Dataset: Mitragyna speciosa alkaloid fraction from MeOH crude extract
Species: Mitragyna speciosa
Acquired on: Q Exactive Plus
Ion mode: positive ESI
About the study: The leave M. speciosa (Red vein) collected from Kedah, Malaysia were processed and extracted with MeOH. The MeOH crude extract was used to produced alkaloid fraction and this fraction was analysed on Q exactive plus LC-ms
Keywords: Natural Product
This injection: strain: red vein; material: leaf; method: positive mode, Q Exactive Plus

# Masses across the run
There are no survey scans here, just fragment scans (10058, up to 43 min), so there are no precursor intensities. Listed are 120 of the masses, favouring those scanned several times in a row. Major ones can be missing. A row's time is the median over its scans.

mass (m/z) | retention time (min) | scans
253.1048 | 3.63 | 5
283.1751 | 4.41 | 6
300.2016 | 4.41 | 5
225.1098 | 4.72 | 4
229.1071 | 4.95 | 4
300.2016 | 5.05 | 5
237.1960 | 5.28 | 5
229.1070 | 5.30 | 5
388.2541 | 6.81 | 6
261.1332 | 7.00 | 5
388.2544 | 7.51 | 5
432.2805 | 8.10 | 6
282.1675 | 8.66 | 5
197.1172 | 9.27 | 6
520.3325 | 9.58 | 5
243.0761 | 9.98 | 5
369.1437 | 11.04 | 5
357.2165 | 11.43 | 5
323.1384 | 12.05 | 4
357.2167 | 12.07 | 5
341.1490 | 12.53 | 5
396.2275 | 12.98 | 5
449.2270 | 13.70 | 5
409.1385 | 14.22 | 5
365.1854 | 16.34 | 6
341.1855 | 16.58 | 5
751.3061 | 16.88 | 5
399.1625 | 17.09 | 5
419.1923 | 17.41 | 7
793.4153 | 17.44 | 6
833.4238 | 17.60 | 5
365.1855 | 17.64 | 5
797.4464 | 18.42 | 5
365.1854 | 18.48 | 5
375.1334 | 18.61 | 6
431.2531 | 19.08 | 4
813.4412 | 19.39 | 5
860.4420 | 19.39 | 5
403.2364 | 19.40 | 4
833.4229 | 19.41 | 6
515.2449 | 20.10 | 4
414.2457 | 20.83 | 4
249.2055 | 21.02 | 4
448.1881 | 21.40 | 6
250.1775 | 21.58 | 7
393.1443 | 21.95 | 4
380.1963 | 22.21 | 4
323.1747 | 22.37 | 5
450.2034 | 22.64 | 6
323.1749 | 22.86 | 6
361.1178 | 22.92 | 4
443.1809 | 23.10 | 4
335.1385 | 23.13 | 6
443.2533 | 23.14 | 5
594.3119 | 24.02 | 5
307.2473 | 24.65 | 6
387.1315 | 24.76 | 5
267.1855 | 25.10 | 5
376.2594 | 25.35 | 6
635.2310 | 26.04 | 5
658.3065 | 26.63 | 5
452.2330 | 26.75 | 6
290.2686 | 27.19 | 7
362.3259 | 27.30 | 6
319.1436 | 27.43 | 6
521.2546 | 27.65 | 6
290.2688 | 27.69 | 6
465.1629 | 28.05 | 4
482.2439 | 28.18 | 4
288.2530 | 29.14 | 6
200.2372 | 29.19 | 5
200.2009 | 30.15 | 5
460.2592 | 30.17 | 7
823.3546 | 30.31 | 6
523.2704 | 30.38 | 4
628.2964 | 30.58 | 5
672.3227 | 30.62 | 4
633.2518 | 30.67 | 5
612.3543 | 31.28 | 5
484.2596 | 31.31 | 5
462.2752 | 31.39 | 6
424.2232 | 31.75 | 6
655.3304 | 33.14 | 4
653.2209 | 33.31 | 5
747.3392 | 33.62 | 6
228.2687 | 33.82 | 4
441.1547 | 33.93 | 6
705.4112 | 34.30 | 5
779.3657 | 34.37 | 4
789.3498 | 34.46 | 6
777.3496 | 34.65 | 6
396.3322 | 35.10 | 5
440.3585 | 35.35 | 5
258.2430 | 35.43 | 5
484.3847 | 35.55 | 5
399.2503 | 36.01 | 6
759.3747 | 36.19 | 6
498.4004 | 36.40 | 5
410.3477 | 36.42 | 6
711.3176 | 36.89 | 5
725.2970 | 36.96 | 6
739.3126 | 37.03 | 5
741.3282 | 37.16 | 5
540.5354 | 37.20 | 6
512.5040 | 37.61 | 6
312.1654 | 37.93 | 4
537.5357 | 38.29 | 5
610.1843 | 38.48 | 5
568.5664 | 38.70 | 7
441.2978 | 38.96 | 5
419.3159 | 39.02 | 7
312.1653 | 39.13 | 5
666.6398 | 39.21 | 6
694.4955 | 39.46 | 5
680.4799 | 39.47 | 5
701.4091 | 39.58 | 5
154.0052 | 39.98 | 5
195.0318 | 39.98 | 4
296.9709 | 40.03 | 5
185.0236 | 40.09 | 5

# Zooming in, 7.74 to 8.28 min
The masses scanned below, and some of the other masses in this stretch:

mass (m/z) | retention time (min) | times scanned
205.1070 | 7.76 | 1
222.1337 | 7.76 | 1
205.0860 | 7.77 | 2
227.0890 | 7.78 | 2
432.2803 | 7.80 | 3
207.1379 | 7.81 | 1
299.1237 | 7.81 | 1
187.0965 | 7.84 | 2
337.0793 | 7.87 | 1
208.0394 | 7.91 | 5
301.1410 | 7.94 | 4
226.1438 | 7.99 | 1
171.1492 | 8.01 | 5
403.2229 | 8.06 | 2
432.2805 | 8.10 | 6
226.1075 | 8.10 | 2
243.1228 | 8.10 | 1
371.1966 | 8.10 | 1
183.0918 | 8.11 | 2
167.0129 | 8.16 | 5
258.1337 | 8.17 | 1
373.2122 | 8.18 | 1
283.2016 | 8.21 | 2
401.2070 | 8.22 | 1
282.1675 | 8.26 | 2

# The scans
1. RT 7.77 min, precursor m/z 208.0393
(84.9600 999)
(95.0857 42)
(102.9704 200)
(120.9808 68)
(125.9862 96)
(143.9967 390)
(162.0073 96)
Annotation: Likely calcium adduct ion: CaC7H10N3O2+. Confidence 0.80.

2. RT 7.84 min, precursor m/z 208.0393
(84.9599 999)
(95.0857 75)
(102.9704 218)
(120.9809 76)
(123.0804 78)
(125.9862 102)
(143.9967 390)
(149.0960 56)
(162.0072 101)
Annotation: Likely calcium adduct ion: CaC7H10N3O2+. Confidence 0.80.

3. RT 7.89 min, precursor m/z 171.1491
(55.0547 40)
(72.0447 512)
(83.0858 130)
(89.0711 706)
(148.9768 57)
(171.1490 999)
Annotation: [M+H]+ of C9H18N2O; a weak lead is 3-Cyclohexyl-1,1-dimethylurea, CN(C)C(=O)NC1CCCCC1 or something close to it. Confidence 0.56.
Possible structures for C9H18N2O [M+H]+ (probability):
  3-Cyclohexyl-1,1-dimethylurea, CN(C)C(=O)NC1CCCCC1, p=40%
  other, p=60%
Peak assignments:
  171.1490: C9H19N2O+ precursor
  89.0711: C3H9N2O+
  83.0858: C6H11+
  72.0447: C3H6NO+
  55.0547: C4H7+

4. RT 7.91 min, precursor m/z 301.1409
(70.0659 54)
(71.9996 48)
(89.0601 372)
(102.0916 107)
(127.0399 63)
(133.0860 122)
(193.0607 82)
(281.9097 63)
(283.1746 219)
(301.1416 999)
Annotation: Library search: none. No confident formula. Fragments with one fitting formula: 127.0399 C6H7O3+, 102.0916 C5H12NO+, 89.0601 C4H9O2+, 70.0659 C4H8N+. Possible markers: 89.0601 (polyethylene glycol unit).

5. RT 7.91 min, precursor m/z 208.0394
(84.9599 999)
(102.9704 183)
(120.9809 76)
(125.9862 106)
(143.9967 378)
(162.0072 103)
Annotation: Likely calcium adduct ion: CaC7H10N3O2+. Confidence 0.80.

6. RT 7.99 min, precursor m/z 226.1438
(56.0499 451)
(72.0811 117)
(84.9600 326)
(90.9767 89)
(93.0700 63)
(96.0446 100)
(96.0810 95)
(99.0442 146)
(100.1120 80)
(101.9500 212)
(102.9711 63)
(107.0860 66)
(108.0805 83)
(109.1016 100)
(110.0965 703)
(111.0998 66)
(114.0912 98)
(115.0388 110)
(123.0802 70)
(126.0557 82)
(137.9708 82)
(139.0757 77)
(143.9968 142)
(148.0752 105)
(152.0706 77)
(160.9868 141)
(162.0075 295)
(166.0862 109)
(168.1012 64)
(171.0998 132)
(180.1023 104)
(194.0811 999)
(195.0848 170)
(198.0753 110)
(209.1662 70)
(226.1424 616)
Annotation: Tentative composition C12H20NO3+.

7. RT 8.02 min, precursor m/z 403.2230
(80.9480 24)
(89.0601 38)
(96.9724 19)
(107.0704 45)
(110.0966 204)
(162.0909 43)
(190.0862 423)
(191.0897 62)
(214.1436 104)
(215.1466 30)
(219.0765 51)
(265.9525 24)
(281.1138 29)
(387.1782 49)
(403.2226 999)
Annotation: Ion C22H31N2O5+, likely [M+H]+ of C22H30N2O5; structure open. Confidence 0.87.
Peak assignments:
  403.2226: C22H31N2O5+ precursor
  281.1138: C13H17N2O5+
  219.0765: C11H11N2O3+
  214.1436: C11H20NO3+
  190.0862: C11H12NO2+
  162.0909: C10H12NO+
  110.0966: C7H12N+
  107.0704: C4H11O3+

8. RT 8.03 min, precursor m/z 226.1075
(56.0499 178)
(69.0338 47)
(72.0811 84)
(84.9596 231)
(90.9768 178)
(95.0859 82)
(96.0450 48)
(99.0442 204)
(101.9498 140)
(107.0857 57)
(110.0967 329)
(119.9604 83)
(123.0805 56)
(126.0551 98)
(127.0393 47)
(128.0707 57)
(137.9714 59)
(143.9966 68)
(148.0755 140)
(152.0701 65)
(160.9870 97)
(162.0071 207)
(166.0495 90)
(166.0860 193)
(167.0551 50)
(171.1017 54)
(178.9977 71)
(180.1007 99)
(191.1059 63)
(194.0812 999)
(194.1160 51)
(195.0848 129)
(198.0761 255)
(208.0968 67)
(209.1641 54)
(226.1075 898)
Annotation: Ion formula C11H16NO4+; adduct and structure open. Confidence 0.99.
Peak assignments:
  226.1075: C11H16NO4+ precursor
  208.0968: C11H14NO3+
  198.0761: C9H12NO4+
  194.0812: C10H12NO3+
  171.1017: C9H15O3+
  166.0860: C9H12NO2+
  166.0495: C8H8NO3+
  152.0701: C8H10NO2+
  148.0755: C9H10NO+
  128.0707: C6H10NO2+
  127.0393: C6H7O3+
  126.0551: C6H8NO2+
  123.0805: C8H11O+
  110.0967: C7H12N+
  107.0857: C8H11+
  99.0442: C5H7O2+
  96.0450: C5H6NO+
  95.0859: C7H11+
  72.0811: C4H10N+
  69.0338: C4H5O+
  56.0499: C3H6N+

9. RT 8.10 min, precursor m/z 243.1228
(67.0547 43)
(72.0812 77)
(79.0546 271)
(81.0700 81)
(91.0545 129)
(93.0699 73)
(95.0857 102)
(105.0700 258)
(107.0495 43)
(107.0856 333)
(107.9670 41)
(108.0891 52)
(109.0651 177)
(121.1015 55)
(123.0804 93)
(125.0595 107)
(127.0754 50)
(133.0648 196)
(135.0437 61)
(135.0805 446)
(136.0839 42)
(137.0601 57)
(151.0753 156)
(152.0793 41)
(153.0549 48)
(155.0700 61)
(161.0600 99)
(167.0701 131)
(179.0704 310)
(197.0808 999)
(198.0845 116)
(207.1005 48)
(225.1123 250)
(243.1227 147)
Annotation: Ion C12H19O5+, likely [M+H]+ of C12H18O5; structure open. Confidence 0.97.
Peak assignments:
  243.1227: C12H19O5+ precursor
  225.1123: C12H17O4+
  207.1005: C12H15O3+
  197.0808: C10H13O4+
  179.0704: C10H11O3+
  167.0701: C9H11O3+
  161.0600: C10H9O2+
  155.0700: C8H11O3+
  153.0549: C8H9O3+
  151.0753: C9H11O2+
  137.0601: C8H9O2+
  135.0805: C9H11O+
  133.0648: C9H9O+
  127.0754: C7H11O2+
  125.0595: C7H9O2+
  123.0804: C8H11O+
  121.1015: C9H13+
  109.0651: C7H9O+
  107.0856: C8H11+
  107.0495: C7H7O+
  105.0700: C8H9+
  95.0857: C7H11+
  93.0699: C7H9+
  91.0545: C7H7+
  81.0700: C6H9+
  79.0546: C6H7+
  67.0547: C5H7+

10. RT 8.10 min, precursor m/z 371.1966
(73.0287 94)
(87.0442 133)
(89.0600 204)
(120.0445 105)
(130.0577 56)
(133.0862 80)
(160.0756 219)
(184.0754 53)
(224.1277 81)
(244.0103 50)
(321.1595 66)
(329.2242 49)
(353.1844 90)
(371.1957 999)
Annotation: Tentative composition C21H27N2O4+. Confidence 0.82.
Peak assignments:
  371.1957: C21H27N2O4+ precursor
  353.1844: C21H25N2O3+
  321.1595: C20H21N2O2+
  224.1277: C12H18NO3+
  184.0754: C12H10NO+
  160.0756: C10H10NO+
  120.0445: C7H6NO+
  87.0442: C4H7O2+
  73.0287: C3H5O2+

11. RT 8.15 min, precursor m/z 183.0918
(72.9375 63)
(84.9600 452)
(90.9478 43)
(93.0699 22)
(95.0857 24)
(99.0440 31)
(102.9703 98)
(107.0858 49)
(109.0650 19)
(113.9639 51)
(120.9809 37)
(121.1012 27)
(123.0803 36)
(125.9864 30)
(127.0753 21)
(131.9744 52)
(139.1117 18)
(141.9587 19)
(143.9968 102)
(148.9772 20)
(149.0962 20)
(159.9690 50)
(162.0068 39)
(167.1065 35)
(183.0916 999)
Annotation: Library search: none. No confident formula. Fragments with one fitting formula: 121.1012 C9H13+, 107.0858 C8H11+, 95.0857 C7H11+.

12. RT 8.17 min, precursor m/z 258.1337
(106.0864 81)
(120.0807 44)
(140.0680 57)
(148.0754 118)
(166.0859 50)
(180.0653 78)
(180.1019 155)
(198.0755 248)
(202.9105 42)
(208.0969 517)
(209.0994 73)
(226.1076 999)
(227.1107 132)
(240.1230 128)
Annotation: Tentative composition C12H20NO5+. Confidence 0.82.
Possible structures for C12H19NO5 [M+H]+ (probability):
  dimethyl 1,2,6-trimethyl-4-oxopiperidine-3,5-dicarboxylate, COC(=O)C1C(=O)C(C(=O)OC)C(C)N(C)C1C, p=14%
  other, p=86%
Peak assignments:
  240.1230: C12H18NO4+
  226.1076: C11H16NO4+
  208.0969: C11H14NO3+
  198.0755: C9H12NO4+
  180.1019: C10H14NO2+
  180.0653: C9H10NO3+
  166.0859: C9H12NO2+
  148.0754: C9H10NO+
  120.0807: C8H10N+
  106.0864: C4H12NO2+

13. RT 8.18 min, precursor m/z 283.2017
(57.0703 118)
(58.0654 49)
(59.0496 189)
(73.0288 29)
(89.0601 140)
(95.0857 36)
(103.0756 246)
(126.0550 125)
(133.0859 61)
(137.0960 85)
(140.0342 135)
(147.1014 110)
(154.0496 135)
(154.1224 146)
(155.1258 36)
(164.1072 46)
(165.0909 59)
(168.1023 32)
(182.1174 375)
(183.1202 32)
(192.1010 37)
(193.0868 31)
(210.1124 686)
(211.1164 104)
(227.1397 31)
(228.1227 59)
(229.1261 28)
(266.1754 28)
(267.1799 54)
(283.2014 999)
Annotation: Ion formula C15H27N2O3+; adduct and structure open. Confidence 0.97.
Peak assignments:
  283.2014: C15H27N2O3+ precursor
  266.1754: C15H24NO3+
  227.1397: C11H19N2O3+
  210.1124: C11H16NO3+
  182.1174: C10H16NO2+
  168.1023: C9H14NO2+
  165.0909: C10H13O2+
  164.1072: C10H14NO+
  154.1224: C9H16NO+
  154.0496: C7H8NO3+
  147.1014: C7H15O3+
  140.0342: C6H6NO3+
  137.0960: C9H13O+
  126.0550: C6H8NO2+
  103.0756: C5H11O2+
  95.0857: C7H11+
  73.0288: C3H5O2+
  59.0496: C3H7O+
  58.0654: C3H8N+
  57.0703: C4H9+

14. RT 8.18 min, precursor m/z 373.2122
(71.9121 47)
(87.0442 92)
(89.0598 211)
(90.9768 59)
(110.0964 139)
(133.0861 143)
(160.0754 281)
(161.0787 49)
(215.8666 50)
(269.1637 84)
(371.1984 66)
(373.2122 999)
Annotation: Tentative composition C21H29N2O4+. Confidence 0.59.
Peak assignments:
  373.2122: C21H29N2O4+ precursor
  269.1637: C17H21N2O+
  160.0754: C10H10NO+
  110.0964: C7H12N+
  87.0442: C4H7O2+

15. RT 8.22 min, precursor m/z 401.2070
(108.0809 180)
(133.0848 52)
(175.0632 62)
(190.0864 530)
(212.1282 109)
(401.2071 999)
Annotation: Ion formula C22H29N2O5+; adduct and structure open. Confidence 0.90.
Peak assignments:
  401.2071: C22H29N2O5+ precursor
  212.1282: C11H18NO3+
  190.0864: C11H12NO2+
  175.0632: C10H9NO2+•
  108.0809: C7H10N+

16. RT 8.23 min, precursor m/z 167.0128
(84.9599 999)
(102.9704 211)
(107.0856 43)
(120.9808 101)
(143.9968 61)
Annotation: Reads as inorganic or metal-containing ion. Confidence 0.80.

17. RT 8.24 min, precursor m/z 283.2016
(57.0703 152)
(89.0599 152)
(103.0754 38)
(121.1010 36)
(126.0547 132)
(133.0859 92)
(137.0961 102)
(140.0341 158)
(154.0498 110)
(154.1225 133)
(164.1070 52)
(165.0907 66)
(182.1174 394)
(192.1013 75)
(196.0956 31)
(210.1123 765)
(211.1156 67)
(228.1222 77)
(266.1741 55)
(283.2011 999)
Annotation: Ion formula C15H27N2O3+; adduct and structure open. Confidence 0.97.
Peak assignments:
  283.2011: C15H27N2O3+ precursor
  266.1741: C15H24NO3+
  210.1123: C11H16NO3+
  182.1174: C10H16NO2+
  165.0907: C10H13O2+
  164.1070: C10H14NO+
  154.1225: C9H16NO+
  154.0498: C7H8NO3+
  140.0341: C6H6NO3+
  137.0961: C9H13O+
  126.0547: C6H8NO2+
  121.1010: C9H13+
  103.0754: C5H11O2+
  57.0703: C4H9+

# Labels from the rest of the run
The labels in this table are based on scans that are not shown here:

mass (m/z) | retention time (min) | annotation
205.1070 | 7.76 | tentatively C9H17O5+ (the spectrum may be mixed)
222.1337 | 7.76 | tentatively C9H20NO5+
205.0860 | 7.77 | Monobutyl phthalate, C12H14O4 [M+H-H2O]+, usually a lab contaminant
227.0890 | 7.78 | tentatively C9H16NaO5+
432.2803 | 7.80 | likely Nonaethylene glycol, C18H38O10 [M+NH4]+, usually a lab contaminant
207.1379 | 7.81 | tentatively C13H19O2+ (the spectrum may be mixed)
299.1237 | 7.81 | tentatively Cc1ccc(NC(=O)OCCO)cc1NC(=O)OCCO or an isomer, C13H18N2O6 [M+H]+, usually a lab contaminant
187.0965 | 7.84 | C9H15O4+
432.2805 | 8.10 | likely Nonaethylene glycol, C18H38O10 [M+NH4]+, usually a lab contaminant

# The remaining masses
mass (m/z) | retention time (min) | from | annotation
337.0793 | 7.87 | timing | probably [M+K]+ of the molecule that gives 299.1237 (tentatively Cc1ccc(NC(=O)OCCO)cc1NC(=O)OCCO or an isomer), usually a lab contaminant
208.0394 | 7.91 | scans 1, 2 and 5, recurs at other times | probably a calcium adduct ion (perhaps background, or a peak's tail)
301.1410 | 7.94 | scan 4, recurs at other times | unassigned (perhaps background, or a peak's tail)
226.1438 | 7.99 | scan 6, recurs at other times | tentatively C12H20NO3+ (perhaps background, or a peak's tail)
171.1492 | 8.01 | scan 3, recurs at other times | tentatively 3-Cyclohexyl-1,1-dimethylurea or an isomer, C9H18N2O [M+H]+ (perhaps background, or a peak's tail)
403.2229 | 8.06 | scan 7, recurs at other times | probably C22H30N2O5 [M+H]+ (perhaps background, or a peak's tail)
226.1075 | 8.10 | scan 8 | C11H16NO4+
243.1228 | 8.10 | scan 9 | probably C12H18O5 [M+H]+
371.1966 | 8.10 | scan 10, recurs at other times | tentatively C21H27N2O4+ (perhaps background, or a peak's tail)
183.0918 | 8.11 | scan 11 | unassigned
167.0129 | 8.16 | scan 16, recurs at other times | probably an inorganic or metal-containing ion (perhaps background, or a peak's tail)
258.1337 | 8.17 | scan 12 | tentatively C12H20NO5+
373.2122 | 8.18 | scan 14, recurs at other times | tentatively C21H29N2O4+ (perhaps background, or a peak's tail)
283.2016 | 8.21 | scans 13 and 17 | C15H27N2O3+
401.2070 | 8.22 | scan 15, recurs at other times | C22H29N2O5+ (perhaps background, or a peak's tail)
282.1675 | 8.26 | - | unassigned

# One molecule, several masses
- At 7.81 min, 2 masses probably come from one molecule, tentatively Cc1ccc(NC(=O)OCCO)cc1NC(=O)OCCO or an isomer (C13H18N2O6), usually a lab contaminant: 299.1237 [M+H]+ and 337.0793 [M+K]+.